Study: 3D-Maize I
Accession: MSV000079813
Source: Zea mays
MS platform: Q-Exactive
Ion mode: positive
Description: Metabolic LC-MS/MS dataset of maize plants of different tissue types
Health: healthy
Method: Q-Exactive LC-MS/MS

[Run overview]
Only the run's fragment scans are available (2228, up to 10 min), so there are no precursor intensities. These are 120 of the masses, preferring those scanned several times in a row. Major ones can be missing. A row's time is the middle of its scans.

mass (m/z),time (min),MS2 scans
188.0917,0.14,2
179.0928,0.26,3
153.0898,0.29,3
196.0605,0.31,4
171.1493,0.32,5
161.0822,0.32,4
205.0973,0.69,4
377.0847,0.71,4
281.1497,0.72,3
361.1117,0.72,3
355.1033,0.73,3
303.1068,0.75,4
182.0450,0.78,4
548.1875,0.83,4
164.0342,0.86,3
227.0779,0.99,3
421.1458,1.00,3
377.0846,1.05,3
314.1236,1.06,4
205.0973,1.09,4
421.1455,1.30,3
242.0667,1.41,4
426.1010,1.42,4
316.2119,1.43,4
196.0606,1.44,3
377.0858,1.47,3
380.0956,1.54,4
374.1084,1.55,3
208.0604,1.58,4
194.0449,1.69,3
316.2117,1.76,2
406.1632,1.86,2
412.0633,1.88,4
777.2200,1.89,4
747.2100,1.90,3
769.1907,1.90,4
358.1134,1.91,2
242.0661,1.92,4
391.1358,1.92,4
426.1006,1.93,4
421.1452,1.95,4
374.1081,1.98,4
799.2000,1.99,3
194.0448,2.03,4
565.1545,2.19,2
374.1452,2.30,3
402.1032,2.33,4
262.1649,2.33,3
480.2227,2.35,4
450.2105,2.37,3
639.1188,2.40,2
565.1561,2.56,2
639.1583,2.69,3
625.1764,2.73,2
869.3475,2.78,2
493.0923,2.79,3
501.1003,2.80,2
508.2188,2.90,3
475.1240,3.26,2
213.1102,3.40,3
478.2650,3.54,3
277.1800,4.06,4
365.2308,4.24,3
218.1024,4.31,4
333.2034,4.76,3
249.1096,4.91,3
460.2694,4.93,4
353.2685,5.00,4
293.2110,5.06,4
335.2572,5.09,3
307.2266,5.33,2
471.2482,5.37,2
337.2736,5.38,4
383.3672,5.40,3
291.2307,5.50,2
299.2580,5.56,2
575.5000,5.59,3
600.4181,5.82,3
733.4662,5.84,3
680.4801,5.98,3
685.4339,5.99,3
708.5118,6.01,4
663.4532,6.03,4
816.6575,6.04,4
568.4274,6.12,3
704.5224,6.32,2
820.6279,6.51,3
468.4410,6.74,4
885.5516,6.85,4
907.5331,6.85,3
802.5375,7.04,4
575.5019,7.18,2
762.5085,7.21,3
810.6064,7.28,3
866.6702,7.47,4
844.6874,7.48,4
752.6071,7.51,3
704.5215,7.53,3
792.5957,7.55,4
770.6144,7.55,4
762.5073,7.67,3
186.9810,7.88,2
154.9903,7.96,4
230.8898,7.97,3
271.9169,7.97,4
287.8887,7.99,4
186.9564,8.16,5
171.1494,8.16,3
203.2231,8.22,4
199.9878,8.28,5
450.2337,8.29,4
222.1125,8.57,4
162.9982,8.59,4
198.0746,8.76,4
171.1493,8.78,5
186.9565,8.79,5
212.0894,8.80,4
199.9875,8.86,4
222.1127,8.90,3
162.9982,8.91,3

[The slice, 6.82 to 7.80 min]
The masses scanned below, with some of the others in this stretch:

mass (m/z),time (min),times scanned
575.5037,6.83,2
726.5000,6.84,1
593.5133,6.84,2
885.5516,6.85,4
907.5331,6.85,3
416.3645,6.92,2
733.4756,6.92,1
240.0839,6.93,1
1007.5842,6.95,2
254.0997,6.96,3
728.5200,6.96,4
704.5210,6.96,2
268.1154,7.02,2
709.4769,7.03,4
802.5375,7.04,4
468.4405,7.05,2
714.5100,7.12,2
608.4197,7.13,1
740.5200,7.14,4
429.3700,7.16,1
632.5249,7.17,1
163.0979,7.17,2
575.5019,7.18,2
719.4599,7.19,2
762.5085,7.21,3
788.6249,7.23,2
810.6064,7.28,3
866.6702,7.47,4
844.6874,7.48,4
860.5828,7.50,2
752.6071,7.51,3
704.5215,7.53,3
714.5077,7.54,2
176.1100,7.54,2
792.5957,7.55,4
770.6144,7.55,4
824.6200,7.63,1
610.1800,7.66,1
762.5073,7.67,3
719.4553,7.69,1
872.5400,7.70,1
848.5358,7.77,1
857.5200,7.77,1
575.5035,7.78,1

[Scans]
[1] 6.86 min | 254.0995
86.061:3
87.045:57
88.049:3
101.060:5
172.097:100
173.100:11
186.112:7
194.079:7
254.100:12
[M+Na]+ of C10H17NO5; best candidate, uncertain: 2-[acetyl(2-acetyloxyethyl)amino]ethyl acetate, CC(=O)OCCN(CCOC(C)=O)C(C)=O. Likely class: Carboxylic acids and derivatives.
Chance of each structure for C10H17NO5 [M+Na]+:
  0.65 2-[acetyl(2-acetyloxyethyl)amino]ethyl acetate, CC(=O)OCCN(CCOC(C)=O)C(C)=O
  0.35 not listed
Fragment ions:
  87.045 C4H7O2+
  101.060 C5H9O2+
  172.097 C8H14NO3+
  186.112 C9H16NO3+
  194.079 C8H13NNaO3+
  254.100 C10H17NNaO5+ precursor

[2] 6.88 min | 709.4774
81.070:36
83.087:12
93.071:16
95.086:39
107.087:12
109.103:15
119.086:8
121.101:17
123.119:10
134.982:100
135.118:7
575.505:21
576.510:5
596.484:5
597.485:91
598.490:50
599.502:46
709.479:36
Ion C38H71NaO8P+, likely [M+Na]+ of C38H71O8P; structure open. Likely class: Glycerophospholipids.
Fragment ions:
  81.070 C6H9+
  95.086 C7H11+
  119.086 C9H11+
  121.101 C9H13+
  134.982 CH5NaO4P+
  135.118 C10H15+
  599.502 C37H68NaO4+
  709.479 C38H71NaO8P+ precursor

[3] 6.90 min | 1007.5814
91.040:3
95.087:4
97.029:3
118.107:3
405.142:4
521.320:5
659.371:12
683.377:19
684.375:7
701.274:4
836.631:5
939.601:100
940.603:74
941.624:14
Ion formula probably C52H89NaO15P+. Another ion of the same compound would help confirm this.

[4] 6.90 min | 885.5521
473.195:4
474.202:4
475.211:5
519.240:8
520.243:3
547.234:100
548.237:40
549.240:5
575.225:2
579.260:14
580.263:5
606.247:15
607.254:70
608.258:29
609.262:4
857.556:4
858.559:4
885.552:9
Ion C55H73N4O6+, likely [M+H]+ of C55H72N4O6; structure open. Likely class: Tetrapyrroles and derivatives.
Fragment ions:
  474.202 C27H28N3O5+
  519.240 C32H31N4O3+
  547.234 C33H31N4O4+
  579.260 C34H35N4O5+
  606.247 C35H34N4O6+•
  607.254 C35H35N4O6+
  857.556 C54H73N4O5+
  885.552 C55H73N4O6+ precursor

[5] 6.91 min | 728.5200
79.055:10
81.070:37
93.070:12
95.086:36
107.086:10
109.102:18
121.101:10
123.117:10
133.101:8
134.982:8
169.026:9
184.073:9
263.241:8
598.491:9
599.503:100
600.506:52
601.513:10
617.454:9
[M+NH4]+ of C40H71O8P; probably CCCCCC=CCC=CCCCCCCCC(=O)OCC(COP(=O)(O)OC)OC(=O)CCCCCCCC=CCC=CCCCCC or a near isomer.
Fragment ions:
  79.055 C6H7+
  81.070 C6H9+
  93.070 C7H9+
  95.086 C7H11+
  107.086 C8H11+
  109.102 C8H13+
  121.101 C9H13+
  123.117 C9H15+
  133.101 C10H13+
  169.026 C4H10O5P+
  184.073 C5H15NO4P+
  599.503 C39H67O4+
  617.454 C34H66O7P+

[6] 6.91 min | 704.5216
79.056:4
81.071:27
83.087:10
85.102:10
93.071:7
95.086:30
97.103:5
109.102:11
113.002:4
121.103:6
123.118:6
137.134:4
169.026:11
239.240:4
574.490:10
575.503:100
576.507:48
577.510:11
Ion C38H75NO8P+, likely [M+NH4]+ of C38H71O8P; structure open. Likely class: Glycerophospholipids.
Fragment ions:
  81.071 C6H9+
  85.102 C6H13+
  93.071 C7H9+
  95.086 C7H11+
  109.102 C8H13+
  169.026 C4H10O5P+
  575.503 C37H67O4+

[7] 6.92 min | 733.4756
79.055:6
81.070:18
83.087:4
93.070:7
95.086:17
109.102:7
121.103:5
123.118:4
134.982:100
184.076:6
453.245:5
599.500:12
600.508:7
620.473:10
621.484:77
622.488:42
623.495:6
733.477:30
Tentatively CCCCCC=CCC=CCCCCCCCC(=O)OCC(COP(=O)(O)OC)OC(=O)CCCCCCCC=CCC=CCCCCC or a related isomer (C40H71O8P, [M+Na]+). This scan alone may not settle the call.
Fragment ions:
  79.055 C6H7+
  81.070 C6H9+
  93.070 C7H9+
  95.086 C7H11+
  109.102 C8H13+
  134.982 CH5NaO4P+
  599.500 C37H68NaO4+
  733.477 C40H71NaO8P+ precursor

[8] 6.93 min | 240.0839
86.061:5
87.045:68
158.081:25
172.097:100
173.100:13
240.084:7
Ion C9H15NNaO5+, likely [M+Na]+ of C9H15NO5; structure open. Likely class: Carboxylic acids and derivatives. Another ion of the same compound would help confirm this.
Fragment ions:
  87.045 C4H7O2+
  158.081 C7H12NO3+
  172.097 C8H14NO3+
  240.084 C9H15NNaO5+ precursor

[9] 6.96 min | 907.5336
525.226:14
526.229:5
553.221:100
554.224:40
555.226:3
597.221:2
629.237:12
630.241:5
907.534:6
Elutes with scan 4, and the two masses fit one molecule, C55H72N4O6, as [M+H]+ there and [M+Na]+ here. The ion is then C55H72N4NaO6+.
Chance of each structure for C55H72N4O6 [M+Na]+:
  0.13 Pheophytin-b, C=Cc1c(C)c2cc3nc(c4c5[nH]c(cc6nc(cc1[nH]2)C(C=O)=C6CC)c(C)c5C(=O)C4C(=O)OC)C(CCC(=O)OCC=C(C)CCCC(C)CCCC(C)CCCC(C)C)C3C
  0.87 not listed
Fragment ions:
  553.221 C33H30N4NaO3+
  629.237 C35H34N4NaO6+
  907.534 C55H72N4NaO6+ precursor

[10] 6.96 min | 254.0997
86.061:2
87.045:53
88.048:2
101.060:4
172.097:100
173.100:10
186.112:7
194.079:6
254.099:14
[M+Na]+ of C10H17NO5; best candidate, uncertain: 2-[acetyl(2-acetyloxyethyl)amino]ethyl acetate, CC(=O)OCCN(CCOC(C)=O)C(C)=O. Likely class: Carboxylic acids and derivatives.
Chance of each structure for C10H17NO5 [M+Na]+:
  0.65 2-[acetyl(2-acetyloxyethyl)amino]ethyl acetate, CC(=O)OCCN(CCOC(C)=O)C(C)=O
  0.35 not listed
Fragment ions:
  87.045 C4H7O2+
  101.060 C5H9O2+
  172.097 C8H14NO3+
  186.112 C9H16NO3+
  194.079 C8H13NNaO3+
  254.099 C10H17NNaO5+ precursor

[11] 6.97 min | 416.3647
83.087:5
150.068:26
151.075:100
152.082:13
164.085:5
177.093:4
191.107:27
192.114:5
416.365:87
Tentative formulas, best first: C24H51NO2P+, score 0.13. Small ions: 152.082 C7H10N3O+.

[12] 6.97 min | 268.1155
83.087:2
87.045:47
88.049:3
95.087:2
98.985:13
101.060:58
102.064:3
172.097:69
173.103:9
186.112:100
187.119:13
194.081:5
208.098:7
Ion C11H19NNaO5+, likely [M+Na]+ of C11H19NO5; structure open. Likely class: Carboxylic acids and derivatives. Another ion of the same compound would help confirm this.
Fragment ions:
  87.045 C4H7O2+
  101.060 C5H9O2+
  172.097 C8H14NO3+
  186.112 C9H16NO3+
  194.081 C10H12NO3+
  208.098 C11H14NO3+

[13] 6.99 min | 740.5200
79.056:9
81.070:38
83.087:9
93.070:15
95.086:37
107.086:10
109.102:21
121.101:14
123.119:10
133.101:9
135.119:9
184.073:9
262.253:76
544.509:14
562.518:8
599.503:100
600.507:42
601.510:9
Ion formula probably C41H75NO8P+. Likely class: Glycerophospholipids. This scan alone may not settle the call.
Fragment ions:
  81.070 C6H9+
  93.070 C7H9+
  95.086 C7H11+
  107.086 C8H11+
  109.102 C8H13+
  121.101 C9H13+
  133.101 C10H13+
  184.073 C5H15NO4P+
  262.253 C18H32N+
  544.509 C36H66NO2+
  599.503 C39H67O4+

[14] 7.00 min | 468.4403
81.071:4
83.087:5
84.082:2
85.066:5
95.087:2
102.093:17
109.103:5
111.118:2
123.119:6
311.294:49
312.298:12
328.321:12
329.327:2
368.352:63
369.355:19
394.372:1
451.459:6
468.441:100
Tentatively CCCCCCCCCCCCCCCCCC(=O)OCCN1C(C)(C)CC(O)CC1(C)C or a related isomer (C29H57NO3, [M+H]+). Likely class: Fatty Acyls. This scan alone may not settle the call.
Fragment ions:
  311.294 C20H39O2+
  328.321 C20H42NO2+
  368.352 C23H46NO2+
  468.441 C29H58NO3+ precursor

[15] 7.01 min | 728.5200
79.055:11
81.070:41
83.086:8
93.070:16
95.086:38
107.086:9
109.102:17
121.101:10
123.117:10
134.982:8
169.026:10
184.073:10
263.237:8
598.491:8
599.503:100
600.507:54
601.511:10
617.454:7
[M+NH4]+ of C40H71O8P; probably CCCCCC=CCC=CCCCCCCCC(=O)OCC(COP(=O)(O)OC)OC(=O)CCCCCCCC=CCC=CCCCCC or a near isomer.
Fragment ions:
  79.055 C6H7+
  81.070 C6H9+
  83.086 C6H11+
  93.070 C7H9+
  95.086 C7H11+
  107.086 C8H11+
  109.102 C8H13+
  121.101 C9H13+
  123.117 C9H15+
  169.026 C4H10O5P+
  184.073 C5H15NO4P+
  263.237 C18H31O+
  599.503 C39H67O4+
  617.454 C34H66O7P+

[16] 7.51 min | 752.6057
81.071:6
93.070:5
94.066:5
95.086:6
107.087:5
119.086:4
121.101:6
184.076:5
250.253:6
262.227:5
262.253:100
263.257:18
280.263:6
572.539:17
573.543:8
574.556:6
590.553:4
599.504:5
Ion formula probably C44H82NO8+. Likely class: Sphingolipids.
Fragment ions:
  93.070 C7H9+
  94.066 C6H8N+
  95.086 C7H11+
  121.101 C9H13+
  184.076 C12H10NO+
  250.253 C17H32N+
  262.253 C18H32N+
  280.263 C18H34NO+
  574.556 C38H72NO2+

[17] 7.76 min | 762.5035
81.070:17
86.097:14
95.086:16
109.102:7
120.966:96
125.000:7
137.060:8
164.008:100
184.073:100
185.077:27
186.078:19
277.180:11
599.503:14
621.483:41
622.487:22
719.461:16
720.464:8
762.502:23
The ion is C41H74NNaO8P+. Likely class: Glycerophospholipids.
Fragment ions:
  81.070 C6H9+
  86.097 C5H12N+
  95.086 C7H11+
  109.102 C8H13+
  137.060 C8H9O2+
  164.008 C2H8NNaO4P+
  277.180 C17H25O3+
  719.461 C39H69NaO8P+
  762.502 C41H74NNaO8P+ precursor

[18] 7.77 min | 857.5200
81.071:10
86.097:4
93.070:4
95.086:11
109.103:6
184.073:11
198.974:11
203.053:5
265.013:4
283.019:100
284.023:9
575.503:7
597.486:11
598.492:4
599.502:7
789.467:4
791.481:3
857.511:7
[M+Na]+ of PI 34:2, C43H79O13P.
Fragment ions:
  81.071 C6H9+
  95.086 C7H11+
  203.053 C6H12NaO6+
  283.019 C6H13NaO9P+
  857.511 C43H79NaO13P+ precursor

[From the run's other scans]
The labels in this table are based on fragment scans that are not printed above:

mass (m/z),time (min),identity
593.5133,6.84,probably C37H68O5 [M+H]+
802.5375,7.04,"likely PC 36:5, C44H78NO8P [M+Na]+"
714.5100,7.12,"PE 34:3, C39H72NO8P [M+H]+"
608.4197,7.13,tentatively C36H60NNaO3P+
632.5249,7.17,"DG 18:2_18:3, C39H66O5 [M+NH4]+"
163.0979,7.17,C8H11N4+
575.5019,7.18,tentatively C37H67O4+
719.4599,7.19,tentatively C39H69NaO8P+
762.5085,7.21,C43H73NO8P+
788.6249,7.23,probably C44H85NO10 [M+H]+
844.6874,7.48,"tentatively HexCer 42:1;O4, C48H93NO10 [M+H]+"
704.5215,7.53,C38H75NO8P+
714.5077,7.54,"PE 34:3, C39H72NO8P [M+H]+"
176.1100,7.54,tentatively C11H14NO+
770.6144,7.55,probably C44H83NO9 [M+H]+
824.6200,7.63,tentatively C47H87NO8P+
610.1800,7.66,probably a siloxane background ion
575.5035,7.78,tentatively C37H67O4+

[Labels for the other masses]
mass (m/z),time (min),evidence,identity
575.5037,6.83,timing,probably [M+H-H2O]+ of the molecule that gives 593.5133 (C37H68O5)
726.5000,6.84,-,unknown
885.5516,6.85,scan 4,probably C55H72N4O6 [M+H]+
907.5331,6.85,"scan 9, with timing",probably [M+Na]+ of the molecule that gives 885.5516 (C55H72N4O6)
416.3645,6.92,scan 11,unknown
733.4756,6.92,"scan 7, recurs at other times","tentatively CCCCCC=CCC=CCCCCCCCC(=O)OCC(COP(=O)(O)OC)OC(=O)CCCCCCCC=CCC=CCCCCC or an isomer, C40H71O8P [M+Na]+ (perhaps background, or a peak's tail)"
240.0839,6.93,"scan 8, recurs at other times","probably C9H15NO5 [M+Na]+ (perhaps background, or a peak's tail)"
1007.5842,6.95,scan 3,tentatively C52H89NaO15P+
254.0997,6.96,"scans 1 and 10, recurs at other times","tentatively 2-[acetyl(2-acetyloxyethyl)amino]ethyl acetate, C10H17NO5 [M+Na]+, usually a lab contaminant (perhaps background, or a peak's tail)"
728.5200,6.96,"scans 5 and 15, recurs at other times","likely CCCCCC=CCC=CCCCCCCCC(=O)OCC(COP(=O)(O)OC)OC(=O)CCCCCCCC=CCC=CCCCCC or an isomer, C40H71O8P [M+NH4]+ (perhaps background, or a peak's tail)"
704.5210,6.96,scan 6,probably C38H71O8P [M+NH4]+
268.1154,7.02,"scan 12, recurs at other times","probably C11H19NO5 [M+Na]+ (perhaps background, or a peak's tail)"
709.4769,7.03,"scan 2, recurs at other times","probably C38H71O8P [M+Na]+ (perhaps background, or a peak's tail)"
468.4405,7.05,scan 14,"tentatively CCCCCCCCCCCCCCCCCC(=O)OCCN1C(C)(C)CC(O)CC1(C)C or an isomer, C29H57NO3 [M+H]+, usually a lab contaminant"
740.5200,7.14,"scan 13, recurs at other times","tentatively C41H75NO8P+ (perhaps background, or a peak's tail)"
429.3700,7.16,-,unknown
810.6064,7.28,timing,probably [M+Na]+ of the molecule that gives 788.6249 (C44H85NO10)
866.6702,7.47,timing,probably [M+Na]+ of the molecule that gives 844.6874 (tentatively HexCer 42:1;O4)
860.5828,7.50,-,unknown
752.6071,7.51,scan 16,tentatively C44H82NO8+
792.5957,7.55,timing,probably [M+Na]+ of the molecule that gives 770.6144 (C44H83NO9)
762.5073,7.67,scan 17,C41H74NNaO8P+
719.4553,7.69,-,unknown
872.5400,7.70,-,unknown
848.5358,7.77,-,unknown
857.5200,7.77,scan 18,"PI 34:2, C43H79O13P [M+Na]+"

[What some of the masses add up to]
- At 6.84 min, 2 masses probably come from one molecule, C37H68O5: 593.5133 [M+H]+ and 575.5037 [M+H-H2O]+.
- At 6.85 min, 2 masses probably come from one molecule, C55H72N4O6: 885.5516 [M+H]+ and 907.5331 [M+Na]+.
- At 7.23 min, 2 masses probably come from one molecule, C44H85NO10: 788.6249 [M+H]+ and 810.6064 [M+Na]+.
- At 7.48 min, 2 masses probably come from one molecule, tentatively HexCer 42:1;O4 (C48H93NO10): 844.6874 [M+H]+ and 866.6702 [M+Na]+.
- At 7.55 min, 2 masses probably come from one molecule, C44H83NO9: 770.6144 [M+H]+ and 792.5957 [M+Na]+.